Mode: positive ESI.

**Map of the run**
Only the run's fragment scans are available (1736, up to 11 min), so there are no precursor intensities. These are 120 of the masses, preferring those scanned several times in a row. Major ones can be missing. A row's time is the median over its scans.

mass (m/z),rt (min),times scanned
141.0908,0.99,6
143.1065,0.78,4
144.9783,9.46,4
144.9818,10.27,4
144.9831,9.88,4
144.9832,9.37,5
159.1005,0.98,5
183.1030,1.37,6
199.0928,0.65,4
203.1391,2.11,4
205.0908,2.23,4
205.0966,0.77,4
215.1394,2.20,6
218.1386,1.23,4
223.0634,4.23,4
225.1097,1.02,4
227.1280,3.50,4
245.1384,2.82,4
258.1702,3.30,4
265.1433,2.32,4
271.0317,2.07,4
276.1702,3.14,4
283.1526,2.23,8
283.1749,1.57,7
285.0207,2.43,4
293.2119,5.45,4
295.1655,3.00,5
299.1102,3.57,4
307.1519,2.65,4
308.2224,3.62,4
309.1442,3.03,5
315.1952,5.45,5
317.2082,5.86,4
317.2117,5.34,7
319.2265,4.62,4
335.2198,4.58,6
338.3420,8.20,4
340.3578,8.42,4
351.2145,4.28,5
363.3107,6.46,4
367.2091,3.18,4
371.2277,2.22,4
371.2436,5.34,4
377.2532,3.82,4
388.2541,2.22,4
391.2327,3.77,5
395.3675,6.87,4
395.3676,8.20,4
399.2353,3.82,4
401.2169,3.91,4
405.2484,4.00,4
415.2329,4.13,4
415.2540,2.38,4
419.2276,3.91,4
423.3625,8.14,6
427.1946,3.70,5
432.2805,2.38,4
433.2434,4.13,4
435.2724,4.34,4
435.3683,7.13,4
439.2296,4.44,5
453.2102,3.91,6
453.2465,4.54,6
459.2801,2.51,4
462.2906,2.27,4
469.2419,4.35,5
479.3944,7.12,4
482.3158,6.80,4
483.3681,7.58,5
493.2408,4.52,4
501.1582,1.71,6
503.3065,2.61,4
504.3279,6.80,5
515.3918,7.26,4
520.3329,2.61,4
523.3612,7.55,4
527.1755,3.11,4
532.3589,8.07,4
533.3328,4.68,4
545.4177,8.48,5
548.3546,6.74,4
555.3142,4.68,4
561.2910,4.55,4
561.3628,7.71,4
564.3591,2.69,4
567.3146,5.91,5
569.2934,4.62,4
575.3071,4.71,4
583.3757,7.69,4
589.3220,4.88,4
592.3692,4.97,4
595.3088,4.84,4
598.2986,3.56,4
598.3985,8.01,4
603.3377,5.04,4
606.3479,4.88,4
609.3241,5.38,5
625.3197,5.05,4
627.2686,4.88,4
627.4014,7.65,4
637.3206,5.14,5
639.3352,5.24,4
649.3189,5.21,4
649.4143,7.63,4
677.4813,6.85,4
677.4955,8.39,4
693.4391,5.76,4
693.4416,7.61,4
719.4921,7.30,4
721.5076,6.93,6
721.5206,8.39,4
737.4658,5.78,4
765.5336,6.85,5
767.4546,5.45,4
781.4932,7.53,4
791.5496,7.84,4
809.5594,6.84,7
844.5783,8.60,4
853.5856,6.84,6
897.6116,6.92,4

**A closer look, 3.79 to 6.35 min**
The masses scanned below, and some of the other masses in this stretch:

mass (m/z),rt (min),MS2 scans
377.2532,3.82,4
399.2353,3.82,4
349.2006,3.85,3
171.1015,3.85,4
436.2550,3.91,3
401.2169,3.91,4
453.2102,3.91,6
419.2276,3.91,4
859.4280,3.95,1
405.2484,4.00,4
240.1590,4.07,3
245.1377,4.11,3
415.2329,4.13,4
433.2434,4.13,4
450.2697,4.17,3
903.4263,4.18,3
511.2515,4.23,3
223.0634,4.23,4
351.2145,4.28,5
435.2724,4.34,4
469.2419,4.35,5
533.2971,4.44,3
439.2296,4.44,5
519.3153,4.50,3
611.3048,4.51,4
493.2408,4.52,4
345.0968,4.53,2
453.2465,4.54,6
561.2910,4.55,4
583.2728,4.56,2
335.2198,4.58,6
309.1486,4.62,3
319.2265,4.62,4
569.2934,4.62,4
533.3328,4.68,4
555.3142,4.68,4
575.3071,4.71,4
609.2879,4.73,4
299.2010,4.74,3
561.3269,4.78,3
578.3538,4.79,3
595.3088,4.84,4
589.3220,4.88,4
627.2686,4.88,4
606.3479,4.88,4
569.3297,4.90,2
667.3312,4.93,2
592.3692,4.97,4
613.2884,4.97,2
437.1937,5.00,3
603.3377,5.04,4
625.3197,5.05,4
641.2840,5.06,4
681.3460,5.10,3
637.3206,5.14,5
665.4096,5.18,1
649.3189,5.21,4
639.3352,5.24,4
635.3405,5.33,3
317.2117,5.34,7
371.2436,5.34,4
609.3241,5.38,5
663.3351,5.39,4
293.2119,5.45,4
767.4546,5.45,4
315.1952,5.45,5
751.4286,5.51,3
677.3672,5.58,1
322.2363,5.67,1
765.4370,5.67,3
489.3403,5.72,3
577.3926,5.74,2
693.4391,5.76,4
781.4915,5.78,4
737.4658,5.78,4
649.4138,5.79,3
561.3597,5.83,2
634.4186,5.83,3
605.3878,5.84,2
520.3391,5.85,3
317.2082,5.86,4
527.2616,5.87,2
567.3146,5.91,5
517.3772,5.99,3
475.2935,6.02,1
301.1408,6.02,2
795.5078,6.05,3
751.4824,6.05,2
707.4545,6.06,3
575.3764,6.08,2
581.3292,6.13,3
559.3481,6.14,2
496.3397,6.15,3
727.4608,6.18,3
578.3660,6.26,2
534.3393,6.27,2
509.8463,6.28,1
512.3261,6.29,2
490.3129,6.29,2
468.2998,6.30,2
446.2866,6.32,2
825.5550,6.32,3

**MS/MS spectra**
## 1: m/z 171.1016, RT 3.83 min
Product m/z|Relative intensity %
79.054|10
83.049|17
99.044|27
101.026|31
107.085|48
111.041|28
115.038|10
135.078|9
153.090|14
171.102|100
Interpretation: The ion is C9H15O3+. A better scan would help confirm this.
Peak formulas, by exact mass:
- 79.054 = C6H7+ (C3H8O3 lost)
- 83.049 = C5H7O+ (C4H8O2 lost)
- 99.044 = C5H7O2+ (C4H8O lost)
- 107.085 = C8H11+ (CH2O2 + H2O lost)
- 115.038 = C5H7O3+ (C4H8 lost)
- 153.090 = C9H13O2+ (H2O lost)
- 171.102 = C9H15O3+ precursor
Possible structures for C9H14O3 [M+H]+ (probability):
- 5-[(1R)-1-hydroxybutyl]-3-methylideneoxolan-2-one, C=C1CC(C(O)CCC)OC1=O, p=13%
- CC1CC2OC(=O)CC2C1CO, p=12%
- Myrotheciumone A, CC1C2CC(=O)OC2CC1(C)O, p=6%
- other, p=69%

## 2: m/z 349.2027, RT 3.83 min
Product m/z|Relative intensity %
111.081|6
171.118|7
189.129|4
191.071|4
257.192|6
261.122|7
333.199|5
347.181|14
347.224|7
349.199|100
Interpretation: Ion formula probably C20H29O5+. A better scan would help confirm this.

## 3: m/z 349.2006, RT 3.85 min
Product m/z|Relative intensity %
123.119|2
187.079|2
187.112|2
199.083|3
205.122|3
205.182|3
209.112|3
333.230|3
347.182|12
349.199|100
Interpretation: Ion formula probably C20H29O5+.

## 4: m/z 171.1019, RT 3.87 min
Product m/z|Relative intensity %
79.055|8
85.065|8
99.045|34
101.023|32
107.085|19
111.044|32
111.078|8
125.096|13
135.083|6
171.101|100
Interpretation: C9H15O3+; most likely C9H14O3 as [M+H]+. No structure assigned. A better scan would help confirm this.
Peak formulas, by exact mass:
- 79.055 = C6H7+ (C3H8O3 lost)
- 85.065 = C5H9O+ (C4H6O2 lost)
- 99.045 = C5H7O2+ (C4H8O lost)
- 101.023 = C4H5O3+ (C5H10 lost)
- 107.085 = C8H11+ (CH2O2 + H2O lost)
- 111.044 = C6H7O2+ (C3H8O lost)
- 125.096 = C8H13O+ (CH2O2 lost)
- 171.101 = C9H15O3+ precursor
Possible structures for C9H14O3 [M+H]+ (probability):
- 4-methoxy-2-propyl-2,3-dihydropyran-6-one, CCCC1CC(OC)=CC(=O)O1, p=10%
- other, p=90%

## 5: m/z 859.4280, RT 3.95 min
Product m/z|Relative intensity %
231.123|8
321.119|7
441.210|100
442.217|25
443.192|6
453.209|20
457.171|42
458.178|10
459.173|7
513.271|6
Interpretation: Ion formula probably C40H68NaO18+.
Peak formulas, by exact mass:
- 231.123 = C11H19O5+
- 443.192 = C21H31O10+
- 453.209 = C21H34NaO9+
- 457.171 = C21H29O11+
- 513.271 = C26H41O10+

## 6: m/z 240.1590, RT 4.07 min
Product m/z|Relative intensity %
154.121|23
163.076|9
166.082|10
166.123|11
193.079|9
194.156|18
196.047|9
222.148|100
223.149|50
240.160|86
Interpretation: The ion is C13H22NO3+.
Peak formulas, by exact mass:
- 154.121 = C9H16NO+ (C4H6O2 lost)
- 166.123 = C10H16NO+ (C3H6O2 lost)
- 222.148 = C13H20NO2+ (H2O lost)
- 240.160 = C13H22NO3+ precursor

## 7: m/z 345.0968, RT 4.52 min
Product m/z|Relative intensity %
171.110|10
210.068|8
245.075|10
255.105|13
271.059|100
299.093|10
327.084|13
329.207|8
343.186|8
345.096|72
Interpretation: The ion is C18H17O7+.
Peak formulas, by exact mass:
- 271.059 = C15H11O5+ (C3H6O2 lost)
- 345.096 = C18H17O7+ precursor

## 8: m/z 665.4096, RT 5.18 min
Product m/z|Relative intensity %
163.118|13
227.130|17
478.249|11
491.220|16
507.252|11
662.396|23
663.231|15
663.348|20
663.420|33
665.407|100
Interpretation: No confident formula. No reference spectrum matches.

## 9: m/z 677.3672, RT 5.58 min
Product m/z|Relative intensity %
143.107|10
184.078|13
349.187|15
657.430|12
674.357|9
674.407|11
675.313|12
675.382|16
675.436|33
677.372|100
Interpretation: By mass alone: 143.107 C8H15O2+. No confident formula. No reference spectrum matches.

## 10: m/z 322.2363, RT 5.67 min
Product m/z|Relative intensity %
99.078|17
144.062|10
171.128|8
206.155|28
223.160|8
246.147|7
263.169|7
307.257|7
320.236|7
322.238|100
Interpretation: Ion formula probably C19H32NO3+. A better scan would help confirm this.

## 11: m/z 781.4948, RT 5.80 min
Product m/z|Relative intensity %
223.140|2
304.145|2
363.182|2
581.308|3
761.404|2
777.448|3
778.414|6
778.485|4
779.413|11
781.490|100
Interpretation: No confident formula. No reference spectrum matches.

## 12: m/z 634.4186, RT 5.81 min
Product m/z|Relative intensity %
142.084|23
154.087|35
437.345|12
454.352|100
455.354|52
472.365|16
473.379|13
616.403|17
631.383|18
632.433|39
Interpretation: Neutral losses: C6H10O5 to 472.365. No confident formula. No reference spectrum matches.

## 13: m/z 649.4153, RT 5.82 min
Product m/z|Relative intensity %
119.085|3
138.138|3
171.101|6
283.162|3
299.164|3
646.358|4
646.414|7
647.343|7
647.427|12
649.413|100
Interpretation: By mass alone: 119.085 C9H11+. No confident formula. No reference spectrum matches.

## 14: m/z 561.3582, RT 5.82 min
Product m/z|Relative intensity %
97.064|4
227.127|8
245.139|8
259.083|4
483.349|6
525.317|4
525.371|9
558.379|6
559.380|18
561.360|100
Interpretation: Ion formula probably C27H54NaO10+. This ion alone may not settle the call.

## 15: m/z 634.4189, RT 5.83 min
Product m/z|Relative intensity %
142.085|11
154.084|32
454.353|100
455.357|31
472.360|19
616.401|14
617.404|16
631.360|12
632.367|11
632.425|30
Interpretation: Neutral losses: C6H12O6 to 454.353. No confident formula. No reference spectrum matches.

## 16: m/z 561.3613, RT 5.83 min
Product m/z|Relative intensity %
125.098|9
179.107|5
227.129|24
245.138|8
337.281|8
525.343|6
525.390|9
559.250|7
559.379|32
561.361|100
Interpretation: Ion formula probably C27H54NaO10+. This ion alone may not settle the call.

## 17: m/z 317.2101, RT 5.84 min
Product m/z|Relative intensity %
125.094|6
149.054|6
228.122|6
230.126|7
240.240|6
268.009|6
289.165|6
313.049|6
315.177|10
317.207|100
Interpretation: Ion formula probably C18H30NaO3+. A better scan would help confirm this.

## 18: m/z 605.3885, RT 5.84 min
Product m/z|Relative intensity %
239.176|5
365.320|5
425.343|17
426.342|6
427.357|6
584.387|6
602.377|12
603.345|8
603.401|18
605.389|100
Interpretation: Ion formula probably C29H58NaO11+. This ion alone may not settle the call.

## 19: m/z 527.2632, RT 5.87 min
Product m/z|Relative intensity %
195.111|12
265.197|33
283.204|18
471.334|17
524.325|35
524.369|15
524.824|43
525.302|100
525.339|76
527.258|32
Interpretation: No confident formula. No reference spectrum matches.

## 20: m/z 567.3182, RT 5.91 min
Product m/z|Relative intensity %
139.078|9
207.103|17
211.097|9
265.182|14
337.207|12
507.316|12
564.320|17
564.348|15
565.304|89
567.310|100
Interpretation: No confident formula. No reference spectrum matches.

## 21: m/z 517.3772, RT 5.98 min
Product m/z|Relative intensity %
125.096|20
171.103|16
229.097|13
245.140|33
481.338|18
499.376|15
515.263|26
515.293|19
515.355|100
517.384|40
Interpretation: By mass alone: 125.096 C8H13O+. No confident formula. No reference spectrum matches.

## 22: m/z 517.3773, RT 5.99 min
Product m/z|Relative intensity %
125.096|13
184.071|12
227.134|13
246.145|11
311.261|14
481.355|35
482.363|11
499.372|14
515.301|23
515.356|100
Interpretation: Neutral losses: 2 H2O to 481.355. By mass alone: 125.096 C8H13O+. No confident formula. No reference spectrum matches.

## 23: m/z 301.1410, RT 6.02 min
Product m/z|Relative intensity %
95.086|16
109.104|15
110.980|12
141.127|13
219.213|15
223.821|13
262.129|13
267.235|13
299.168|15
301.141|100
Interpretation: Ion formula probably C16H22NaO4+.

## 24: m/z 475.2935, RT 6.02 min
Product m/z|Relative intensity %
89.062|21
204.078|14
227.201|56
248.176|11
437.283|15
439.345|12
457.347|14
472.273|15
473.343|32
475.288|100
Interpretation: No confident formula. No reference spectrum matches.

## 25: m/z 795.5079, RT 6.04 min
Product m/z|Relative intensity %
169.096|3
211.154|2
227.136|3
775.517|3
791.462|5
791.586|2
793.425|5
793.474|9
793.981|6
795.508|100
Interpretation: Ion formula probably C38H76NaO15+. This ion alone may not settle the call.

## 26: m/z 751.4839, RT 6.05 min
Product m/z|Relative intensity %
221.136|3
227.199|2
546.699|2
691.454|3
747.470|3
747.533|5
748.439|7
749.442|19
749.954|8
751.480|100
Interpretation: Ion formula probably C36H72NaO14+. A better scan would help confirm this.

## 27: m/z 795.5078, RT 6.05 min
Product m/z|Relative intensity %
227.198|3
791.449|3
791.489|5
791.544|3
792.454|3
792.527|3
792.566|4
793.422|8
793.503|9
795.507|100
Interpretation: Ion formula probably C38H76NaO15+. This ion alone may not settle the call.

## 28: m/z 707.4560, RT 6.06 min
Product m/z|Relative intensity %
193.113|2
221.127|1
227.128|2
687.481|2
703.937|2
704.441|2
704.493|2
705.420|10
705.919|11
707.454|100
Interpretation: Ion formula probably C34H68NaO13+. A better scan would help confirm this.

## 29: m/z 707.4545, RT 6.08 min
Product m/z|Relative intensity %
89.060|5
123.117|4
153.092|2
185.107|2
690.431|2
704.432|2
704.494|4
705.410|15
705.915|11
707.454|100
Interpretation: Ion formula probably C34H68NaO13+. A better scan would help confirm this.

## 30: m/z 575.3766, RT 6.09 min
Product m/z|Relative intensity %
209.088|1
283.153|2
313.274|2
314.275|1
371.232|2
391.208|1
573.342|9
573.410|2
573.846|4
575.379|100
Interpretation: Ion formula probably C28H56NaO10+. A better scan would help confirm this.

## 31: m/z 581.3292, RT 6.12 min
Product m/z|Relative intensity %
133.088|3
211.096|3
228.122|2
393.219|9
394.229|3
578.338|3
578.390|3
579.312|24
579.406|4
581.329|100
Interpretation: The ion is C29H50NaO10+. A better scan would help confirm this.

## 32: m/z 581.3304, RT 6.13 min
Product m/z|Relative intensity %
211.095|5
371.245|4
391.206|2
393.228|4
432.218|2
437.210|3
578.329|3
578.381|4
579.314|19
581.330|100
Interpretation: The ion is C29H50NaO10+. A better scan would help confirm this.

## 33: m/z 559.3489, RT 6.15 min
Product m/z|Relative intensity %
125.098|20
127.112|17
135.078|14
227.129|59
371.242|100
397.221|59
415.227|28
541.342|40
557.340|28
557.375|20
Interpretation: Ion formula probably C29H51O10+. A better scan would help confirm this.

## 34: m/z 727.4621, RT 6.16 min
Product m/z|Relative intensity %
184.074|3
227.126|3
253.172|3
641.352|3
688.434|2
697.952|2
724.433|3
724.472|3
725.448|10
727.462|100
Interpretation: Ion formula probably C39H67O12+. A better scan would help confirm this.

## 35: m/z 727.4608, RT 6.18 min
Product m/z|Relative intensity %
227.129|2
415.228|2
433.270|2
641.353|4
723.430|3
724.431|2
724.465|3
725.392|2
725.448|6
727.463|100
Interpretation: Ion formula probably C39H67O12+. A better scan would help confirm this.

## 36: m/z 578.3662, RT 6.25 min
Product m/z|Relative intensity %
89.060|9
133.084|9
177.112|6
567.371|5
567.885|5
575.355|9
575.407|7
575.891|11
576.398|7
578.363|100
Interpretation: By mass alone: 89.060 C4H9O2+. Commonly read as 89.060 (polyethylene glycol unit), though other structures fit. No confident formula. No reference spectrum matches.

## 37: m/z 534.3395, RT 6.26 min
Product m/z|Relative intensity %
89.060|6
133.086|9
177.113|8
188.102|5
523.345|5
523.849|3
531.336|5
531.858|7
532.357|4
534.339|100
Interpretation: By mass alone: 133.086 C6H13O3+, 89.060 C4H9O2+. Commonly read as 133.086 (polyethylene glycol unit), 89.060 (polyethylene glycol unit), though other structures fit. No confident formula. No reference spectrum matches.

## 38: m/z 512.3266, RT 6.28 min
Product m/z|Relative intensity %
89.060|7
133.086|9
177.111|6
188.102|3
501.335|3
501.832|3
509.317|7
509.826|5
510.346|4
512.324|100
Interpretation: By mass alone: 133.086 C6H13O3+, 89.060 C4H9O2+. Commonly read as 133.086 (polyethylene glycol unit), 89.060 (polyethylene glycol unit), though other structures fit. No confident formula. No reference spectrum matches.

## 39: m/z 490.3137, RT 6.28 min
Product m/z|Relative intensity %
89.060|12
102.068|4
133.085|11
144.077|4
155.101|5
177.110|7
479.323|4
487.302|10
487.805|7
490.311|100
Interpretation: By mass alone: 89.060 C4H9O2+. Commonly read as 89.060 (polyethylene glycol unit), though other structures fit. No confident formula. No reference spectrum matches.

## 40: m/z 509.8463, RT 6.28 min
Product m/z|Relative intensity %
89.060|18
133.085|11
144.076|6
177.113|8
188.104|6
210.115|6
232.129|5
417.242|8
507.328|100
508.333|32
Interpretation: By mass alone: 144.076 C5H10N3O2+, 89.060 C4H9O2+. Commonly read as 89.060 (polyethylene glycol unit), though other structures fit. No confident formula. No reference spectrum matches.

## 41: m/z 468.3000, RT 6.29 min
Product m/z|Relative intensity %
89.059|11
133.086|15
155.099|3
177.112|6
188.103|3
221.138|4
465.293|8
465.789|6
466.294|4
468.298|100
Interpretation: By mass alone: 133.086 C6H13O3+, 89.059 C4H9O2+. Commonly read as 133.086 (polyethylene glycol unit), 89.059 (polyethylene glycol unit), though other structures fit. No confident formula. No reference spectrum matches.

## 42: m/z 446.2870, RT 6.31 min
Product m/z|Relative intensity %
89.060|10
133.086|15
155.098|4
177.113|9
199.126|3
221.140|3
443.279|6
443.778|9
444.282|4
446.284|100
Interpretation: By mass alone: 133.086 C6H13O3+, 89.060 C4H9O2+. Commonly read as 133.086 (polyethylene glycol unit), 89.060 (polyethylene glycol unit), though other structures fit. No confident formula. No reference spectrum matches.

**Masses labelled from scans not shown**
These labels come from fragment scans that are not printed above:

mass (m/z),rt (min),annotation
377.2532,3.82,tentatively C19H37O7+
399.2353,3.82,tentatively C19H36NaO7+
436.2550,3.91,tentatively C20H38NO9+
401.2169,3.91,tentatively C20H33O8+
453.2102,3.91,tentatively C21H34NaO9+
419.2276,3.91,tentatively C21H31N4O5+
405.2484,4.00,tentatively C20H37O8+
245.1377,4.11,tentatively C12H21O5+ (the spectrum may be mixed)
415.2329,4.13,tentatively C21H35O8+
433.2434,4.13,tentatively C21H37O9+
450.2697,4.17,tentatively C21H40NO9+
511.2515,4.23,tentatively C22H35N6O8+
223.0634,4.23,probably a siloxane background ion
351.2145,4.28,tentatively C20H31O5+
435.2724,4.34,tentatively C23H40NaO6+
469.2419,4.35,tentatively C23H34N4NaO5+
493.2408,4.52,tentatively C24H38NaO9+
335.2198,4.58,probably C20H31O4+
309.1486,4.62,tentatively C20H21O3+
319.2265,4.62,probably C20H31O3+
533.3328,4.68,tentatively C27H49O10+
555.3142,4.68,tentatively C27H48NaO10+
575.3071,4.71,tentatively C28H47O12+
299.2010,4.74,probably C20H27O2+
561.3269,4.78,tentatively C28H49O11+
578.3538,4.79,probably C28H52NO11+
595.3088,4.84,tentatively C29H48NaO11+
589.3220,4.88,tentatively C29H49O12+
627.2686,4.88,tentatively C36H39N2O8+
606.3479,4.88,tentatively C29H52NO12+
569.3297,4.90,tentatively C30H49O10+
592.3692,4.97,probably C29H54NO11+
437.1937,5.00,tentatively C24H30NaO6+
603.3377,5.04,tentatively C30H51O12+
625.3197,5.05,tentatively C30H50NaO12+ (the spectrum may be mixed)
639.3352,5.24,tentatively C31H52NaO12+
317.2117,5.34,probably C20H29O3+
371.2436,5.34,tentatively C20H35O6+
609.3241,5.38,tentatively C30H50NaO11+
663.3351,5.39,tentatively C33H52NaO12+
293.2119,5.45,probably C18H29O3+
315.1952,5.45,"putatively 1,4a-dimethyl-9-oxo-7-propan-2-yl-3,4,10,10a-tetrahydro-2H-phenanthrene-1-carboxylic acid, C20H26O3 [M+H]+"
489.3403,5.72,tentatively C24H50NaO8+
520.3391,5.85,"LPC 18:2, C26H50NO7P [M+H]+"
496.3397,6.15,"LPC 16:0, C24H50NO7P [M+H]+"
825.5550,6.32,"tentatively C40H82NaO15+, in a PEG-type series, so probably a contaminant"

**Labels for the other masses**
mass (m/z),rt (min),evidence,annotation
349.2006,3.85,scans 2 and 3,tentatively C20H29O5+
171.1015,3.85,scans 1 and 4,probably C9H14O3 [M+H]+
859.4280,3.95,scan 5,tentatively C40H68NaO18+
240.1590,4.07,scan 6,C13H22NO3+
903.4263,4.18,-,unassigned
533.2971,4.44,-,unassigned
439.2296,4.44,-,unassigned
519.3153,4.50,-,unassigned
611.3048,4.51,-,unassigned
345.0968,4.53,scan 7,C18H17O7+
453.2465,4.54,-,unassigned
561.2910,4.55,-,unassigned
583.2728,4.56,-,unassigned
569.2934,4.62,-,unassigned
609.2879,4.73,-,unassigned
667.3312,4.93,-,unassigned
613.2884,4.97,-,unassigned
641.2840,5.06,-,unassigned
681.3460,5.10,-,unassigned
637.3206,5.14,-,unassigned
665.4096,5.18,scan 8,unassigned
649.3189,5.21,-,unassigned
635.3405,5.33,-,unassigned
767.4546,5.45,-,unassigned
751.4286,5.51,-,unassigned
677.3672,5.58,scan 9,unassigned
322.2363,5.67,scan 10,tentatively C19H32NO3+
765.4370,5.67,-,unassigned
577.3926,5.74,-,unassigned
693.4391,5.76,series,"probably a PEG-type polymer or detergent, in a series 44.026 Da apart in neutral mass"
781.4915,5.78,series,"probably a PEG-type polymer or detergent, in a series 44.026 Da apart in neutral mass"
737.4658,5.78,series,"probably a PEG-type polymer or detergent, in a series 44.026 Da apart in neutral mass"
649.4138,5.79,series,"probably a PEG-type polymer or detergent, in a series 44.026 Da apart in neutral mass"
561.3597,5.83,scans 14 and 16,"tentatively C27H54NaO10+, in a PEG-type series, so probably a contaminant"
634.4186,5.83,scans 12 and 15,unassigned
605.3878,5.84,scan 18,"tentatively C29H58NaO11+, in a PEG-type series, so probably a contaminant"
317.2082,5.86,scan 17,tentatively C18H30NaO3+
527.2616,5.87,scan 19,unassigned
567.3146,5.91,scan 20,unassigned
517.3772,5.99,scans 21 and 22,unassigned
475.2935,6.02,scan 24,unassigned
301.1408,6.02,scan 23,tentatively C16H22NaO4+
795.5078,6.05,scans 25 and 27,"tentatively C38H76NaO15+, in a PEG-type series, so probably a contaminant"
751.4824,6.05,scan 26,"tentatively C36H72NaO14+, in a PEG-type series, so probably a contaminant"
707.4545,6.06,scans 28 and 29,"tentatively C34H68NaO13+, in a PEG-type series, so probably a contaminant"
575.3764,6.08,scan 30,"tentatively C28H56NaO10+, in a PEG-type series, so probably a contaminant"
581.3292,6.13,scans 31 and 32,probably C29H50NaO10+
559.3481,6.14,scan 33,tentatively C29H51O10+
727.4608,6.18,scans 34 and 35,tentatively C39H67O12+
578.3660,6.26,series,"probably a PEG-type polymer or detergent, in a series 44.026 Da apart in neutral mass"
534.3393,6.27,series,"probably a PEG-type polymer or detergent, in a series 44.026 Da apart in neutral mass"
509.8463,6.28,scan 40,unassigned
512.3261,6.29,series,"probably a PEG-type polymer or detergent, in a series 44.026 Da apart in neutral mass"
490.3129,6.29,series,"probably a PEG-type polymer or detergent, in a series 44.026 Da apart in neutral mass"
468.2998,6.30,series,"probably a PEG-type polymer or detergent, in a series 44.026 Da apart in neutral mass"
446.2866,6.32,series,"probably a PEG-type polymer or detergent, in a series 44.026 Da apart in neutral mass"